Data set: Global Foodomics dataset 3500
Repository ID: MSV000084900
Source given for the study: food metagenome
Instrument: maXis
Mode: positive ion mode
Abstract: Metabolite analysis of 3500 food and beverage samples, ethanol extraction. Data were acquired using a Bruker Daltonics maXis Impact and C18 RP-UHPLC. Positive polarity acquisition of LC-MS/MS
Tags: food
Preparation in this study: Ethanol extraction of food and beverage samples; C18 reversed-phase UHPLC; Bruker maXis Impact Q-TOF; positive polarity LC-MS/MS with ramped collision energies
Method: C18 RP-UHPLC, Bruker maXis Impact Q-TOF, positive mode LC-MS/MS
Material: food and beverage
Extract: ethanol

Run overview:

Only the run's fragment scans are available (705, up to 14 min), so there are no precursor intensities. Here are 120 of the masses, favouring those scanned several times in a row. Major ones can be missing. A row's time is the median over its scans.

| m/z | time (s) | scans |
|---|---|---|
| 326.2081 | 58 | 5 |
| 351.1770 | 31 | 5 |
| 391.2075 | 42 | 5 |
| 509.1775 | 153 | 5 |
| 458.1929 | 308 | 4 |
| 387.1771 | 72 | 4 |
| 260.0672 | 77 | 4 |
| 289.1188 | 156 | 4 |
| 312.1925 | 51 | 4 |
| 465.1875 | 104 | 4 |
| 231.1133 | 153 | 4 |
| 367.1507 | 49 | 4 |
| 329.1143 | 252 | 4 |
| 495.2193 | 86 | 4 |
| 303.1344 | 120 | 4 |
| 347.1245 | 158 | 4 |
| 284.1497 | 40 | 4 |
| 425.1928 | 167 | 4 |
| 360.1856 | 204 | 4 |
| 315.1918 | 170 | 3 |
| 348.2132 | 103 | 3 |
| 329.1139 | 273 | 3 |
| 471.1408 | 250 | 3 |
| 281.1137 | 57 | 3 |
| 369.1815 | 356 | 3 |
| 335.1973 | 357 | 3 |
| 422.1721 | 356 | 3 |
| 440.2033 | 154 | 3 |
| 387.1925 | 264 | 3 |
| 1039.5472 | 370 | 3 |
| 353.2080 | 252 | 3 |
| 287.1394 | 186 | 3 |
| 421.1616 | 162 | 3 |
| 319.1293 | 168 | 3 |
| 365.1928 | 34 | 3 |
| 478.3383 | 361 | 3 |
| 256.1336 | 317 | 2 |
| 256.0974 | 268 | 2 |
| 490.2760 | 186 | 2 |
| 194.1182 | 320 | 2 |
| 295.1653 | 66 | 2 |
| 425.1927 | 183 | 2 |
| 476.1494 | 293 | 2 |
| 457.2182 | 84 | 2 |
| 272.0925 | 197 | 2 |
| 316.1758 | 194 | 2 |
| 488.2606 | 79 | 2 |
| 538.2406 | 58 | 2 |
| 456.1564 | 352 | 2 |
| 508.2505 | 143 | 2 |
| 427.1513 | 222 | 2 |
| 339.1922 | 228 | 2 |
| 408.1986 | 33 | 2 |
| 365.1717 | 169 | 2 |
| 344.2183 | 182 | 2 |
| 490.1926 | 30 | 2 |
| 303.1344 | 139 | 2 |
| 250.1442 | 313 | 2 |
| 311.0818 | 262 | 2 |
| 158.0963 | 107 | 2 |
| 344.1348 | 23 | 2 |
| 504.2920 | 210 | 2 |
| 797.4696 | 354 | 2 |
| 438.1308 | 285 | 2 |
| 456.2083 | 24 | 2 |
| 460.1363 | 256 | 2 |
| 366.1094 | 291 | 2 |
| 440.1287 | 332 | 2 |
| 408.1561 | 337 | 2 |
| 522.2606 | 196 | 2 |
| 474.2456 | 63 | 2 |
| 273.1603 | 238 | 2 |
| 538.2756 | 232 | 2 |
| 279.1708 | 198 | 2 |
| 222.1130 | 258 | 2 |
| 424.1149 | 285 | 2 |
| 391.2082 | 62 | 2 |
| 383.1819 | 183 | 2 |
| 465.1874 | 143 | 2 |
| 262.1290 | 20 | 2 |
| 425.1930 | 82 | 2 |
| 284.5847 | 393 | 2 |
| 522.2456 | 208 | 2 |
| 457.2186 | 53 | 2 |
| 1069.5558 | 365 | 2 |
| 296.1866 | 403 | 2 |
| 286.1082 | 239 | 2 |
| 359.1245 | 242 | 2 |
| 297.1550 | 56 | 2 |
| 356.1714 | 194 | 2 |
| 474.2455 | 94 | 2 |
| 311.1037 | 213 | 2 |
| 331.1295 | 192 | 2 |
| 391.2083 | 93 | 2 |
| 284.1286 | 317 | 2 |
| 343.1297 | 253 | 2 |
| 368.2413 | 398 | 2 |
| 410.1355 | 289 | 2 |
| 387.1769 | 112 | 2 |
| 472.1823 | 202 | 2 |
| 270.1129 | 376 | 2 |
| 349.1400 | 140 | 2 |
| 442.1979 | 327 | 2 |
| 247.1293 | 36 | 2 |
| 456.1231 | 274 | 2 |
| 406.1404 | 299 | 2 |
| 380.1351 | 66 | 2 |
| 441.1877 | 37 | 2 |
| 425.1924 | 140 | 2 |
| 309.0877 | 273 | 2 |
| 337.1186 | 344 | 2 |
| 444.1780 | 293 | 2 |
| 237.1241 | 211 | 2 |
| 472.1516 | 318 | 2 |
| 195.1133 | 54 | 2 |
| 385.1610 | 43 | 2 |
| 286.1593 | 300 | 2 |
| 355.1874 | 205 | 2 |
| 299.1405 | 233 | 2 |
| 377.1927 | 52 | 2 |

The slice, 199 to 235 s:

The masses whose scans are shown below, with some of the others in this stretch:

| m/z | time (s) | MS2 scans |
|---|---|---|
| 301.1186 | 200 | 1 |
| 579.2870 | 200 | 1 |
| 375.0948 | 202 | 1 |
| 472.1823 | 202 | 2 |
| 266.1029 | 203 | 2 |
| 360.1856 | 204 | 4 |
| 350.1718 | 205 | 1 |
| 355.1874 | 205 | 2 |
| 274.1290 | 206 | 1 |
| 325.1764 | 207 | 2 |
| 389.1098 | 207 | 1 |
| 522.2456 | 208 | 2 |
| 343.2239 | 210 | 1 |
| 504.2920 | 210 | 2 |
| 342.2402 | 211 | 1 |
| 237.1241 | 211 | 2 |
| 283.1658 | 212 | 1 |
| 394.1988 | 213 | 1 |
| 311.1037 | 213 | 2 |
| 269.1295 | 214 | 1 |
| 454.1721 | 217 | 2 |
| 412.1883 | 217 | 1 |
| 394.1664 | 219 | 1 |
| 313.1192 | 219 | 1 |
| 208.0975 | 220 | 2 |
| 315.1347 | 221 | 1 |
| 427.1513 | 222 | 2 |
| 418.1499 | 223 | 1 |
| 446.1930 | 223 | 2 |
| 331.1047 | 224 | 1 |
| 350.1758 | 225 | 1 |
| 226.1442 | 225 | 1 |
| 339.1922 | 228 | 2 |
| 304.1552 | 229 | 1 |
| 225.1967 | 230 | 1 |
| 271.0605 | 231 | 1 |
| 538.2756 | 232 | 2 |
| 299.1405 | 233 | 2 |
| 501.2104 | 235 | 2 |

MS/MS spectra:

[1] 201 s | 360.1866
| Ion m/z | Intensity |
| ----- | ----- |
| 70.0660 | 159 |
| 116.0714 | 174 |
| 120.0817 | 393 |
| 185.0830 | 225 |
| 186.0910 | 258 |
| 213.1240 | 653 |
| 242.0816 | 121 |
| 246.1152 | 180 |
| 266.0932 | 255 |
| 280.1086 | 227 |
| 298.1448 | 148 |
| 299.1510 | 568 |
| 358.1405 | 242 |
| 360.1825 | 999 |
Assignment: By mass alone: 116.0714 C5H10NO2+. No formula scored well. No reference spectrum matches.

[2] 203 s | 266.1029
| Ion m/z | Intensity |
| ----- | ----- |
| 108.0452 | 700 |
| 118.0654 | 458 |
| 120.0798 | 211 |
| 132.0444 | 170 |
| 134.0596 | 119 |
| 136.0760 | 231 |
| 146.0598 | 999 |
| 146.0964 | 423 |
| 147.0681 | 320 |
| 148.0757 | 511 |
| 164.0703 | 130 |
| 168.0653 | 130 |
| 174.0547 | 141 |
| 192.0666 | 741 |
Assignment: Ion C13H16NO5+, likely [M+H]+ of C13H15NO5; structure open. Estimated probability 0.89.
Peaks: 108.0452 C6H6NO+; 118.0654 C8H8N+; 132.0444 C8H6NO+; 134.0596 C8H8NO+; 136.0760 C8H10NO+; 146.0598 C9H8NO+; 146.0964 C10H12N+; 147.0681 C9H9NO+•; 148.0757 C9H10NO+; 164.0703 C9H10NO2+; 168.0653 C8H10NO3+ loss of C5H6O2; 174.0547 C10H8NO2+ loss of C3H8O3; 192.0666 C10H10NO3+ loss of C3H6O2

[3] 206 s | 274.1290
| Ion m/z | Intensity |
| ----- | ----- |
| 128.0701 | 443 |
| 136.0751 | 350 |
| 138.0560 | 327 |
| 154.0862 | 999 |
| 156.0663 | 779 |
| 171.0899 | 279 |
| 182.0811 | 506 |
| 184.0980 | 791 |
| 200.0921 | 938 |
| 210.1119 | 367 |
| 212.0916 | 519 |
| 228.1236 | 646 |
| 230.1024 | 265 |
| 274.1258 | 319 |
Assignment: Ion C12H20NO6+, likely [M+H]+ of C12H19NO6; structure open. Estimated probability 0.84.
Peaks: 128.0701 C6H10NO2+; 136.0751 C8H10NO+; 138.0560 C7H8NO2+; 154.0862 C8H12NO2+; 156.0663 C7H10NO3+; 182.0811 C9H12NO3+ loss of C3H8O3; 184.0980 C9H14NO3+ loss of C3H6O3; 200.0921 C9H14NO4+ loss of C3H6O2; 212.0916 C10H14NO4+ loss of C2H6O2; 228.1236 C11H18NO4+ loss of CH2O2; 230.1024 C10H16NO5+ loss of C2H4O

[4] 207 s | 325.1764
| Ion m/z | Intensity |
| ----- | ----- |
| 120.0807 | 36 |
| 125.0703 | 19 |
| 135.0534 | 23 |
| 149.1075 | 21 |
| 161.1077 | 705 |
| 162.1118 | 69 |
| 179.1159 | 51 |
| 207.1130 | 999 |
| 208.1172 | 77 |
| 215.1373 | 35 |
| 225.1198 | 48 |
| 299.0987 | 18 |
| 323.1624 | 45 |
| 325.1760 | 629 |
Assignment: Ion formula probably C16H25N2O5+. Estimated probability 0.59.
Peaks: 161.1077 C10H13N2+; 207.1130 C11H15N2O2+; 325.1760 C16H25N2O5+ precursor

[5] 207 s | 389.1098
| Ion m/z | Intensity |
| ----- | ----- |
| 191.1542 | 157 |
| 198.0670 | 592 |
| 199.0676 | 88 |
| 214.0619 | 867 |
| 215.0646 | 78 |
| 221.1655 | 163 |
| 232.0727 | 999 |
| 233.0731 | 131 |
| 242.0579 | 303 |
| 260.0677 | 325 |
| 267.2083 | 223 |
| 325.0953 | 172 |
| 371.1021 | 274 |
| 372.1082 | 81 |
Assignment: Precursor loses C5H7NO3 to 260.0677. Candidate ion formulas, none certain: C17H17N4O7+, score 0.53. If right, neutral C17H16N4O7, [M+H]+. Under C17H17N4O7+: peaks explained: 260.0677 C12H10N3O4+, 232.0727 C11H10N3O3+, 214.0619 C11H8N3O2+, 198.0670 C11H8N3O+. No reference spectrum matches.

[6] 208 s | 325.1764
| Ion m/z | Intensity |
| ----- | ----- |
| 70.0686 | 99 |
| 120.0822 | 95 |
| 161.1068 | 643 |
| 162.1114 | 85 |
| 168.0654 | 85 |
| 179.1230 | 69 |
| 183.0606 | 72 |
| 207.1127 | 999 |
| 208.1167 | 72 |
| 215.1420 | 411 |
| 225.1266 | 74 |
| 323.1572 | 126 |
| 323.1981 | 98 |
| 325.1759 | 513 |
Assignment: Ion C16H25N2O5+, likely [M+H]+ of C16H24N2O5; structure open.

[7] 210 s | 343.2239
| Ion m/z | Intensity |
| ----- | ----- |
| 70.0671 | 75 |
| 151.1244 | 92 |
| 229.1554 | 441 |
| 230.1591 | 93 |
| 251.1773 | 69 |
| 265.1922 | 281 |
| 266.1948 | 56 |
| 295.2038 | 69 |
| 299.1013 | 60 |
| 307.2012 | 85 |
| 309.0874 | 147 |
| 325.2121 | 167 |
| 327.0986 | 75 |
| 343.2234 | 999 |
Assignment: Ion formula probably C17H31N2O5+. Estimated probability 0.76.
Peaks: 151.1244 C9H15N2+; 229.1554 C11H21N2O3+; 265.1922 C15H25N2O2+ loss of C2H6O3; 325.2121 C17H29N2O4+ loss of H2O; 343.2234 C17H31N2O5+ precursor

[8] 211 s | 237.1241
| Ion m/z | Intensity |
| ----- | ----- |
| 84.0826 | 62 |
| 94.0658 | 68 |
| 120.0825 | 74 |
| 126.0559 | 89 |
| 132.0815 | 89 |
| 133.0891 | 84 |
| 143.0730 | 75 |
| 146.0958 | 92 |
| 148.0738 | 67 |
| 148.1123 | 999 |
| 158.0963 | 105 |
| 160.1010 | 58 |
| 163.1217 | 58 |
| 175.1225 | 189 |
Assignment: Composition C12H17N2O3+; not identified further. Estimated probability 0.99.
Peaks: 94.0658 C6H8N+; 126.0559 C6H8NO2+; 132.0815 C9H10N+; 148.1123 C10H14N+ loss of C2H3NO3; 158.0963 C11H12N+ loss of CH5NO3; 175.1225 C11H15N2+ loss of CH2O3

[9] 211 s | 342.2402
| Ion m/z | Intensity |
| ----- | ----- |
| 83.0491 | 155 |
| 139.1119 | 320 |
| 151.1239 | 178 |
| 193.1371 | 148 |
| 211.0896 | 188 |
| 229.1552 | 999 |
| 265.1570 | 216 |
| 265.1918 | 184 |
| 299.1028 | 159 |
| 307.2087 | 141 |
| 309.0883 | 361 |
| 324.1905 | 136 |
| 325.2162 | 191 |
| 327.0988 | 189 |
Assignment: Composition C17H32N3O4+; not identified further. This scan alone may not settle the call.

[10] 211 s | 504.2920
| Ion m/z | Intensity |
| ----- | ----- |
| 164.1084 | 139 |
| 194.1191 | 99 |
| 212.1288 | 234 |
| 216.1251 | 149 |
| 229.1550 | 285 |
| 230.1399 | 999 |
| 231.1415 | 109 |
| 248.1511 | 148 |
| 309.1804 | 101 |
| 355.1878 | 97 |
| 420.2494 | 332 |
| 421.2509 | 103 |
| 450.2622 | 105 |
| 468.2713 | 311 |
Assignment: Ion C23H42N3O9+, likely [M+H]+ of C23H41N3O9; structure open. Estimated probability 0.94. Likely class: Carboxylic acids and derivatives.
Peaks: 164.1084 C10H14NO+; 194.1191 C11H16NO2+; 212.1288 C11H18NO3+; 229.1550 C11H21N2O3+; 230.1399 C11H20NO4+; 355.1878 C17H27N2O6+; 420.2494 C22H34N3O5+; 450.2622 C23H36N3O6+ loss of 3 H2O; 468.2713 C23H38N3O7+ loss of 2 H2O

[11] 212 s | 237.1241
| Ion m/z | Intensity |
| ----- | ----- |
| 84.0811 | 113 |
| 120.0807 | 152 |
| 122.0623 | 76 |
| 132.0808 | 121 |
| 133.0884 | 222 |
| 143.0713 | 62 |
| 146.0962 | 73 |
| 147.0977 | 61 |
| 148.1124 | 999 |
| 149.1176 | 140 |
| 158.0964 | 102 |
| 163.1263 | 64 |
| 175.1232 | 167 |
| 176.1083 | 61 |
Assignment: Composition C12H17N2O3+; not identified further. Estimated probability 0.99.
Peaks: 84.0811 C5H10N+; 120.0807 C8H10N+; 132.0808 C9H10N+; 143.0713 C7H11O3+ loss of C5H6N2; 146.0962 C10H12N+ loss of C2H5NO3; 148.1124 C10H14N+ loss of C2H3NO3; 158.0964 C11H12N+ loss of CH5NO3; 175.1232 C11H15N2+ loss of CH2O3; 176.1083 C11H14NO+ loss of CH3NO2

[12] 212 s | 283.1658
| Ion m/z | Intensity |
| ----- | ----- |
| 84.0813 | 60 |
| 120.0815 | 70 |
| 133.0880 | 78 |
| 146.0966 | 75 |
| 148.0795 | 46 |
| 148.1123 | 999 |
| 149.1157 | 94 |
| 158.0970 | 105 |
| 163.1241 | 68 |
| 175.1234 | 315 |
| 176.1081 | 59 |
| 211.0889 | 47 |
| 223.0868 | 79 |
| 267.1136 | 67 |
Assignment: Candidate ion formulas, none certain: C14H23N2O4+, score 0.55. If right, neutral C14H22N2O4, [M+H]+. Under C14H23N2O4+: peaks explained: 176.1081 C11H14NO+, 175.1234 C11H15N2+, 163.1241 C10H15N2+, 158.0970 C11H12N+, 148.1123 C10H14N+, 146.0966 C10H12N+, 120.0815 C8H10N+, 84.0813 C5H10N+. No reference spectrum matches.

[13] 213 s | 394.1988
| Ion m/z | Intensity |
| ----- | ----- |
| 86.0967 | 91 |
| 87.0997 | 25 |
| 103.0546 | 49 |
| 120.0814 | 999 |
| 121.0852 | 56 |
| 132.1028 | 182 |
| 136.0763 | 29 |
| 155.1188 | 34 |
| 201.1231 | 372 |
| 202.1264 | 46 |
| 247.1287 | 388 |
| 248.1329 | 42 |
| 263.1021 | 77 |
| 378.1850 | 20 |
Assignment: [M+H]+ of C19H27N3O6; a weak lead is Phe-Leu-Asp, CC(C)CC(NC(=O)C(N)Cc1ccccc1)C(=O)NC(CC(=O)O)C(=O)O or something close to it. Estimated probability 0.52. Likely class: Carboxylic acids and derivatives.
Peaks: 86.0967 C5H12N+; 103.0546 C8H7+; 120.0814 C8H10N+; 132.1028 C6H14NO2+; 201.1231 C9H17N2O3+; 247.1287 C10H19N2O5+

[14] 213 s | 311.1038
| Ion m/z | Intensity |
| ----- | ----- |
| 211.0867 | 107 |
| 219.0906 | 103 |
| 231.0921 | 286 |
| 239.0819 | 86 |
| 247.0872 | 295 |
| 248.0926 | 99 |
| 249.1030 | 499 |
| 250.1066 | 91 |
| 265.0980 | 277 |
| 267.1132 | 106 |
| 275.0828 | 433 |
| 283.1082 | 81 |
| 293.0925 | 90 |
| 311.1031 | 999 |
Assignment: Ion C17H15N2O4+, likely [M+H]+ of C17H14N2O4; structure open. Estimated probability 0.97.
Peaks: 211.0867 C13H11N2O+; 231.0921 C16H11N2+ loss of CH4O4; 239.0819 C14H11N2O2+ loss of C3H4O2; 247.0872 C16H11N2O+ loss of CH2O2 + H2O; 249.1030 C16H13N2O+ loss of CH2O3; 265.0980 C16H13N2O2+ loss of CH2O2; 267.1132 C16H15N2O2+ loss of CO2; 275.0828 C17H11N2O2+ loss of 2 H2O; 283.1082 C16H15N2O3+ loss of CO; 293.0925 C17H13N2O3+ loss of H2O; 311.1031 C17H15N2O4+ precursor

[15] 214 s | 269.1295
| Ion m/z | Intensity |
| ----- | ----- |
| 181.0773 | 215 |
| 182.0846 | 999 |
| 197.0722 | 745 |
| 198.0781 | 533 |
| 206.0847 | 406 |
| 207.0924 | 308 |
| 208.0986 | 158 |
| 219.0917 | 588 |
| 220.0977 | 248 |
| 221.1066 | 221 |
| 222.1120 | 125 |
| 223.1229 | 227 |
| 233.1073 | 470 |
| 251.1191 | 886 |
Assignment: [M+H]+ of C16H16N2O2; a weak lead is 5-(9H-pyrido[3,4-b]indol-1-yl)pent-2-ene-1,5-diol, OCC=CCC(O)c1nccc2c1[nH]c1ccccc12 or something close to it. Estimated probability 0.50. Likely class: Harmala alkaloids.
Peaks: 181.0773 C12H9N2+ loss of C4H8O2; 182.0846 C12H10N2+•; 197.0722 C12H9N2O+ loss of C4H8O; 206.0847 C14H10N2+•; 207.0924 C14H11N2+ loss of C2H6O2; 219.0917 C15H11N2+; 223.1229 C15H15N2+ loss of CH2O2; 233.1073 C16H13N2+ loss of 2 H2O; 251.1191 C16H15N2O+ loss of H2O
Structure candidates for C16H16N2O2 [M+H]+, most likely first: 5-(9H-pyrido[3,4-b]indol-1-yl)pent-2-ene-1,5-diol, OCC=CCC(O)c1nccc2c1[nH]c1ccccc12 (40%); [(2R,5S)-5-(9H-pyrido[3,4-b]indol-1-yl)oxolan-2-yl]methanol, OCC1CCC(c2nccc3c2[nH]c2ccccc23)O1 (8%); C=C(CO)CC(O)c1nccc2c1[nH]c1ccccc12 (in silico) (4%); not listed (48%)

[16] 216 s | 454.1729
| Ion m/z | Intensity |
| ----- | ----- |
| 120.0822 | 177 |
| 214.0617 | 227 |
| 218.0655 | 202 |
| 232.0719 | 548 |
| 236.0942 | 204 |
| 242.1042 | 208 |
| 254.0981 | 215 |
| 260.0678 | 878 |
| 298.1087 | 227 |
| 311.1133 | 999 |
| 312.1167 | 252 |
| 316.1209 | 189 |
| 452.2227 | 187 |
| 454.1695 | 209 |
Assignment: No formula scored well. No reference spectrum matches.

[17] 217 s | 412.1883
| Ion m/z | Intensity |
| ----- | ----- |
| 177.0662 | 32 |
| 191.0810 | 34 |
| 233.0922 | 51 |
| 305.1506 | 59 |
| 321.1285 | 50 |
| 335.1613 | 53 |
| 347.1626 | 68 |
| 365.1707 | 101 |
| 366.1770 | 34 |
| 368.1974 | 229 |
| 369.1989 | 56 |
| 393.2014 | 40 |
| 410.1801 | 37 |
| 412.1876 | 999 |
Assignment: Precursor loses CO2 to 368.1974. No formula scored well. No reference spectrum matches.

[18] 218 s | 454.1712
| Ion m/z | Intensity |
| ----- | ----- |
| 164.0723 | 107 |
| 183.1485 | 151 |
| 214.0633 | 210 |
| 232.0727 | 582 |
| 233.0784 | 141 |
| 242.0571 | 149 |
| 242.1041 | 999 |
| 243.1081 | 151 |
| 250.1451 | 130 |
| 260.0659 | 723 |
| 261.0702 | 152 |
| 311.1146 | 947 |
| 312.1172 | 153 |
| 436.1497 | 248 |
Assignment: Ion formula probably C21H28NO10+. This ion alone may not settle the call.

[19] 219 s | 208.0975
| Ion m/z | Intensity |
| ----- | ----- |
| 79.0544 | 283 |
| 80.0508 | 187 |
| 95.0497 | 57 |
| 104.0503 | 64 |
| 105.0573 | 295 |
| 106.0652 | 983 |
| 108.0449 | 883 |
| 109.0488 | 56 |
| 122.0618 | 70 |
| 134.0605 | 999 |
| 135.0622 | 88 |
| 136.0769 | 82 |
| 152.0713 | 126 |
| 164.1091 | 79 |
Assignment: Composition C11H14NO3+; not identified further. Estimated probability 1.00.
Peaks: 79.0544 C6H7+; 95.0497 C6H7O+; 104.0503 C7H6N+; 105.0573 C7H7N+•; 106.0652 C7H8N+; 108.0449 C6H6NO+; 134.0605 C8H8NO+ loss of C3H6O2; 136.0769 C8H10NO+ loss of C3H4O2; 152.0713 C8H10NO2+ loss of C3H4O

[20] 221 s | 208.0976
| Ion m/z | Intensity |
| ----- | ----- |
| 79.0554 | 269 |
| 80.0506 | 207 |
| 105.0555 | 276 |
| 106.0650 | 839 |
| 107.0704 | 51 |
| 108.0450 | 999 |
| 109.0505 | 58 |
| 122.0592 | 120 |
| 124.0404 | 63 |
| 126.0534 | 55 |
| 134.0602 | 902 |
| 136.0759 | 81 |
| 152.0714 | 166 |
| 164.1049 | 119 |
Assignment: Composition C11H14NO3+; not identified further. Estimated probability 1.00.
Peaks: 79.0554 C6H7+; 80.0506 C5H6N+; 105.0555 C4H9O3+; 106.0650 C7H8N+; 108.0450 C6H6NO+; 124.0404 C6H6NO2+ loss of C5H8O; 134.0602 C8H8NO+ loss of C3H6O2; 136.0759 C8H10NO+ loss of C3H4O2; 152.0714 C8H10NO2+ loss of C3H4O

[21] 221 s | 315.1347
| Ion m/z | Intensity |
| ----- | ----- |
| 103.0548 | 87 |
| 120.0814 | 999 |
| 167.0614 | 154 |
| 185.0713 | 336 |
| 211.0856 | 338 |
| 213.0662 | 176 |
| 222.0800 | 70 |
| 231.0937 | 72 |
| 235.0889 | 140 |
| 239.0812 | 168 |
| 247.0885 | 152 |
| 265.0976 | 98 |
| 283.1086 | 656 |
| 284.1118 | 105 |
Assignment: Ion C17H19N2O4+, likely [M+H]+ of C17H18N2O4; structure open. Estimated probability 0.95. Likely class: Harmala alkaloids.
Peaks: 103.0548 C8H7+; 120.0814 C8H10N+; 167.0614 C11H7N2+; 185.0713 C11H9N2O+; 213.0662 C12H9N2O2+; 239.0812 C14H11N2O2+ loss of C3H8O2; 265.0976 C16H13N2O2+; 283.1086 C16H15N2O3+ loss of CH4O
Structure candidates for C17H18N2O4 [M+H]+, most likely first: COC(CC(=O)c1nccc2c1[nH]c1ccccc12)C(O)CO (in silico) (13%); not listed (87%)

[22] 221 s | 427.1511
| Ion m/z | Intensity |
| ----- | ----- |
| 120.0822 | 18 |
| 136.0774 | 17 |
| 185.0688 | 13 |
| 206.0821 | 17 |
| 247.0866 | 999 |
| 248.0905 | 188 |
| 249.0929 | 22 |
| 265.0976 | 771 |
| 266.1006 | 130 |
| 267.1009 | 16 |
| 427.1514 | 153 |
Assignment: Composition C22H23N2O7+; not identified further. Estimated probability 0.92.
Peaks: 247.0866 C16H11N2O+; 265.0976 C16H13N2O2+; 427.1514 C22H23N2O7+ precursor

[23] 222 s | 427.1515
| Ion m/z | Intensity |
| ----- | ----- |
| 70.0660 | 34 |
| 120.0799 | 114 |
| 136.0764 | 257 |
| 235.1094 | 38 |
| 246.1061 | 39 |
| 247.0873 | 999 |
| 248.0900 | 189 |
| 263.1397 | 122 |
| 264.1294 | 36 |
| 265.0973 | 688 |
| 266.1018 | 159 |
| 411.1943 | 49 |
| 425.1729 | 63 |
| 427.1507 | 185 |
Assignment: Ion formula probably C22H23N2O7+. This scan alone may not settle the call. Estimated probability 0.90.
Peaks: 136.0764 C8H10NO+; 247.0873 C16H11N2O+; 263.1397 C14H19N2O3+; 265.0973 C16H13N2O2+; 427.1507 C22H23N2O7+ precursor

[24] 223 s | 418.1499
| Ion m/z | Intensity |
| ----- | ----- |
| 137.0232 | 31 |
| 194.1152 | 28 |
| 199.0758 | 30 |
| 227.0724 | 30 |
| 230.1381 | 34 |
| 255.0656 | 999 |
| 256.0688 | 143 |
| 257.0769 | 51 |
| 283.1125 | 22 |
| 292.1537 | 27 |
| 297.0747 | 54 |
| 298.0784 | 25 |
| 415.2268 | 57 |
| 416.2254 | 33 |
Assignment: Ion formula probably C21H24NO8+. Estimated probability 0.58.
Peaks: 255.0656 C15H11O4+

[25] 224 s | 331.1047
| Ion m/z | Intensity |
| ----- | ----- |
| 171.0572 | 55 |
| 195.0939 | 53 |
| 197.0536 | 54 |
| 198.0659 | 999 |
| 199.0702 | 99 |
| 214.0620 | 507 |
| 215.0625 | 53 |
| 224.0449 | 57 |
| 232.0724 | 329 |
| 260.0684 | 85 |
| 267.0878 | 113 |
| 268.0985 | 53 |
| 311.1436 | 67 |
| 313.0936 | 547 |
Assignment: Ion C15H15N4O5+, likely [M+H]+ of C15H14N4O5; structure open. Estimated probability 0.89.
Peaks: 198.0659 C11H8N3O+; 214.0620 C11H8N3O2+; 232.0724 C11H10N3O3+ loss of C4H5NO2; 267.0878 C14H11N4O2+ loss of CH2O2 + H2O; 313.0936 C15H13N4O4+ loss of H2O

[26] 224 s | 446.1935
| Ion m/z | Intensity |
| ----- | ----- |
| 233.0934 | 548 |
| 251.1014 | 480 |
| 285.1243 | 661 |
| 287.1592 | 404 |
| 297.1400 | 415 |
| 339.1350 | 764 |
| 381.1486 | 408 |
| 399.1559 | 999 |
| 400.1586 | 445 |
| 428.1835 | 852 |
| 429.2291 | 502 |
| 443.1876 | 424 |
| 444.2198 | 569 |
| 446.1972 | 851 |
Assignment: Precursor loses H2O to 428.1835. Candidate ion formulas, none certain: C22H28N3O7+, score 0.36. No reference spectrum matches.

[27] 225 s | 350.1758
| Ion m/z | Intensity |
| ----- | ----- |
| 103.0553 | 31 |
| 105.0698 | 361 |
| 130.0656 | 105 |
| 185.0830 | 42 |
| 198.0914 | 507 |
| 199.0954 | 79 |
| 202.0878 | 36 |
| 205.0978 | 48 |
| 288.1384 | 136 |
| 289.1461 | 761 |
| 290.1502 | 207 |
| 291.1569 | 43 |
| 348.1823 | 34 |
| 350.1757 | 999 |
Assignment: [M+H]+ of C22H23NO3, probably CCC1(CC(=O)O)OCC(Cc2ccccc2)c2c1[nH]c1ccccc21. Estimated probability 0.80.
Peaks: 103.0553 C8H7+; 105.0698 C8H9+; 130.0656 C9H8N+ indolylmethyl (quinolinium); 198.0914 C13H12NO+; 288.1384 C20H18NO+ loss of C2H6O2; 289.1461 C20H19NO+•; 350.1757 C22H24NO3+ precursor
Structure candidates for C22H23NO3 [M+H]+, most likely first: CCC1(CC(=O)O)OCC(Cc2ccccc2)c2c1[nH]c1ccccc21 (80%); not listed (20%)

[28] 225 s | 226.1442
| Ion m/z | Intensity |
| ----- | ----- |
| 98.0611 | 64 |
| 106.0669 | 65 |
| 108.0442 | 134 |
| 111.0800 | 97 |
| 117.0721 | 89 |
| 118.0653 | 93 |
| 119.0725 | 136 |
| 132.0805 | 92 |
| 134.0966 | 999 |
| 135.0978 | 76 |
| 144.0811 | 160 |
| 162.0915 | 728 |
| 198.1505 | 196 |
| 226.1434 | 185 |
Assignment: Composition C12H20NO3+; not identified further. Estimated probability 0.97.
Peaks: 98.0611 C5H8NO+; 108.0442 C6H6NO+; 111.0800 C7H11O+; 118.0653 C8H8N+; 119.0725 C8H9N+•; 132.0805 C9H10N+; 134.0966 C9H12N+ loss of C3H8O3; 144.0811 C10H10N+; 162.0915 C10H12NO+; 226.1434 C12H20NO3+ precursor

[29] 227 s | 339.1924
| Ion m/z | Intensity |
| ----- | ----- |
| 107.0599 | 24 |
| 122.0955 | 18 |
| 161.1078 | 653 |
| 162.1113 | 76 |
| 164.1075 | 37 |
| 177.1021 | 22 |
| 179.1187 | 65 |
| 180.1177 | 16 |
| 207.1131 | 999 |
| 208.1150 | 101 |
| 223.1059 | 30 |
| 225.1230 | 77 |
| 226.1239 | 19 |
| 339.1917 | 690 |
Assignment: Ion formula probably C17H27N2O5+. Estimated probability 0.51.
Peaks: 161.1078 C10H13N2+; 179.1187 C10H15N2O+; 207.1131 C11H15N2O2+; 339.1917 C17H27N2O5+ precursor

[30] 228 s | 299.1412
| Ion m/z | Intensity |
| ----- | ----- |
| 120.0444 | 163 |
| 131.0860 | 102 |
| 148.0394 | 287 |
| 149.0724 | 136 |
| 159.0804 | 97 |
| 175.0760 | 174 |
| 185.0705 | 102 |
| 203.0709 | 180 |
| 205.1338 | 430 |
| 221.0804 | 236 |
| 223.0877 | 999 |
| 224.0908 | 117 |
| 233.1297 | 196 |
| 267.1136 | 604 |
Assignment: By mass alone: 159.0804 C11H11O+, 131.0860 C10H11+, 120.0444 C7H6NO+. No formula scored well. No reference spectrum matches.

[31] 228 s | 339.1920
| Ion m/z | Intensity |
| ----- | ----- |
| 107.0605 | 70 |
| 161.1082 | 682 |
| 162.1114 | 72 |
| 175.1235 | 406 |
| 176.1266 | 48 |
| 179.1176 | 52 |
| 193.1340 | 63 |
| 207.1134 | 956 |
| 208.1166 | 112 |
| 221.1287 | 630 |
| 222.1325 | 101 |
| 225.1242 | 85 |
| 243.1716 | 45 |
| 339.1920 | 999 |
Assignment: Ion formula probably C17H27N2O5+. Estimated probability 0.51.
Peaks: 107.0605 C6H7N2+; 161.1082 C10H13N2+; 175.1235 C11H15N2+; 179.1176 C10H15N2O+; 193.1340 C11H17N2O+; 207.1134 C11H15N2O2+; 221.1287 C12H17N2O2+; 225.1242 C11H17N2O3+; 243.1716 C12H23N2O3+ loss of C5H4O2; 339.1920 C17H27N2O5+ precursor

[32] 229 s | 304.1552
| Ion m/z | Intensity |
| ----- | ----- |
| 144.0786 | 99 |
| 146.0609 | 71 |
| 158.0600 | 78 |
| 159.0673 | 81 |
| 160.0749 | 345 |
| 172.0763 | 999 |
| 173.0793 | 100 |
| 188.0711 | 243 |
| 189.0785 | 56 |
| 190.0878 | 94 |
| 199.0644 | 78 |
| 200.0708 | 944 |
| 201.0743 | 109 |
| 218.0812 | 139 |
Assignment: Ion C17H22NO4+, likely [M+H]+ of C17H21NO4; structure open. Estimated probability 0.87.
Peaks: 146.0609 C9H8NO+; 158.0600 C10H8NO+; 172.0763 C11H10NO+; 188.0711 C11H10NO2+; 200.0708 C12H10NO2+; 218.0812 C12H12NO3+ loss of C5H10O

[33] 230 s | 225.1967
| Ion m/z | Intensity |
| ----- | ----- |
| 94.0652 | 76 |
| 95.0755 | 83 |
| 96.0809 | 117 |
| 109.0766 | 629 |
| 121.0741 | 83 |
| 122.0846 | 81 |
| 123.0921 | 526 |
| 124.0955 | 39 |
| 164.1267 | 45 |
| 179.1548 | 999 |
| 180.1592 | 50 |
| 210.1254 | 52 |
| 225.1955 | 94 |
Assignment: Ion C13H25N2O+, likely [M+H]+ of C13H24N2O; structure open. Estimated probability 0.78.
Peaks: 94.0652 C6H8N+; 96.0809 C6H10N+; 109.0766 C6H9N2+; 123.0921 C7H11N2+; 179.1548 C11H19N2+ loss of C2H6O; 225.1955 C13H25N2O+ precursor

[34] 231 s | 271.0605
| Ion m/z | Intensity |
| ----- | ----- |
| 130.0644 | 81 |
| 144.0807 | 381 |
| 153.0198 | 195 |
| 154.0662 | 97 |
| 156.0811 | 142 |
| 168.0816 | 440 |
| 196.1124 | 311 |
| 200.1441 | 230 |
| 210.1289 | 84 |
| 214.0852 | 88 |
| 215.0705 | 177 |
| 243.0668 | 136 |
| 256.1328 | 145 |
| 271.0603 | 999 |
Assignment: Composition C15H11O5+; not identified further. Much of the strong signal is not assigned to this ion.

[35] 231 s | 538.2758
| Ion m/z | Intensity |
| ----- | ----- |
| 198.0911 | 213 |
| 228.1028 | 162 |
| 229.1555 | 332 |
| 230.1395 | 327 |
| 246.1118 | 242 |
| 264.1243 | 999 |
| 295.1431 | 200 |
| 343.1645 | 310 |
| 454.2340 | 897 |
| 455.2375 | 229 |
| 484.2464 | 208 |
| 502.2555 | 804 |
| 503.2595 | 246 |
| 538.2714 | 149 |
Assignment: Ion C26H40N3O9+, likely [M+H]+ of C26H39N3O9; structure open. Estimated probability 0.95. Likely class: Carboxylic acids and derivatives.
Peaks: 198.0911 C13H12NO+; 228.1028 C14H14NO2+; 229.1555 C11H21N2O3+; 230.1395 C11H20NO4+; 264.1243 C14H18NO4+; 295.1431 C15H21NO5+•; 343.1645 C16H25NO7+•; 454.2340 C25H32N3O5+; 484.2464 C26H34N3O6+ loss of 3 H2O; 502.2555 C26H36N3O7+ loss of 2 H2O; 538.2714 C26H40N3O9+ precursor

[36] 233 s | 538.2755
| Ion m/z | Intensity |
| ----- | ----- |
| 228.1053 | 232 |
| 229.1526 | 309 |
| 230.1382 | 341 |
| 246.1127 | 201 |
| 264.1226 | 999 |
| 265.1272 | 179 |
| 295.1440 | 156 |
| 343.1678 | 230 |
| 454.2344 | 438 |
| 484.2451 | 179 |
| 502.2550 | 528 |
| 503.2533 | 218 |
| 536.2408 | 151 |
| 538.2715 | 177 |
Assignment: Ion C26H40N3O9+, likely [M+H]+ of C26H39N3O9; structure open.

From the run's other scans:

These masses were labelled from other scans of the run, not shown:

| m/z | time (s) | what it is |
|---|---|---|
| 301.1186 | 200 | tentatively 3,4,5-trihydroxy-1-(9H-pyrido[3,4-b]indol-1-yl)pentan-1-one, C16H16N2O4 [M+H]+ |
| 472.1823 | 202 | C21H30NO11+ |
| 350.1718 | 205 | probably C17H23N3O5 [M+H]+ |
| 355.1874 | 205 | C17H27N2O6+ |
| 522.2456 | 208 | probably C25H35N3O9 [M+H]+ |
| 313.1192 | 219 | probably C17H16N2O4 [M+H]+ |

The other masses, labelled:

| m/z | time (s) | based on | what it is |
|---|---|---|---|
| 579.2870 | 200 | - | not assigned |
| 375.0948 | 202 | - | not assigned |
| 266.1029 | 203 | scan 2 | probably C13H15NO5 [M+H]+ |
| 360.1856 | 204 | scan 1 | not assigned |
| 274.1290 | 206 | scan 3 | probably C12H19NO6 [M+H]+ |
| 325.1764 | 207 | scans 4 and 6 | probably C16H24N2O5 [M+H]+ |
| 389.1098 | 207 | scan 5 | not assigned |
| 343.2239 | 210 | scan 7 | tentatively C17H31N2O5+ |
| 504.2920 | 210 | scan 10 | probably C23H41N3O9 [M+H]+ |
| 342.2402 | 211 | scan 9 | probably C17H32N3O4+ |
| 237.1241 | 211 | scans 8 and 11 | C12H17N2O3+ |
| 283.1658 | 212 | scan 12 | not assigned |
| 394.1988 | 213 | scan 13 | tentatively Phe-Leu-Asp or an isomer, C19H27N3O6 [M+H]+ |
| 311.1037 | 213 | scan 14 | probably C17H14N2O4 [M+H]+ |
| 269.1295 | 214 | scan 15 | tentatively 5-(9H-pyrido[3,4-b]indol-1-yl)pent-2-ene-1,5-diol or an isomer, C16H16N2O2 [M+H]+ |
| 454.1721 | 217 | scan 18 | tentatively C21H28NO10+ |
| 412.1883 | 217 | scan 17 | not assigned |
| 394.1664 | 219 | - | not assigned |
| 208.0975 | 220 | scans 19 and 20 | C11H14NO3+ |
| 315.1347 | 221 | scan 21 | probably C17H18N2O4 [M+H]+ |
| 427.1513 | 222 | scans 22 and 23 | C22H23N2O7+ |
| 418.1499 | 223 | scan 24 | tentatively C21H24NO8+ |
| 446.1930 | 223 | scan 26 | not assigned |
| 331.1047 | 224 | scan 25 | probably C15H14N4O5 [M+H]+ |
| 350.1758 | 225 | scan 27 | likely CCC1(CC(=O)O)OCC(Cc2ccccc2)c2c1[nH]c1ccccc21, C22H23NO3 [M+H]+ |
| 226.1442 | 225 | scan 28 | C12H20NO3+ |
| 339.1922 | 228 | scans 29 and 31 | tentatively C17H27N2O5+ |
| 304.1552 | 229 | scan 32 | probably C17H21NO4 [M+H]+ |
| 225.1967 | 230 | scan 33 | probably C13H24N2O [M+H]+ |
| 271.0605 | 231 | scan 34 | probably C15H11O5+ (the spectrum may be mixed) |
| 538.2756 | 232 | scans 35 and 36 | probably C26H39N3O9 [M+H]+ |
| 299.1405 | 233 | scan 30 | not assigned |
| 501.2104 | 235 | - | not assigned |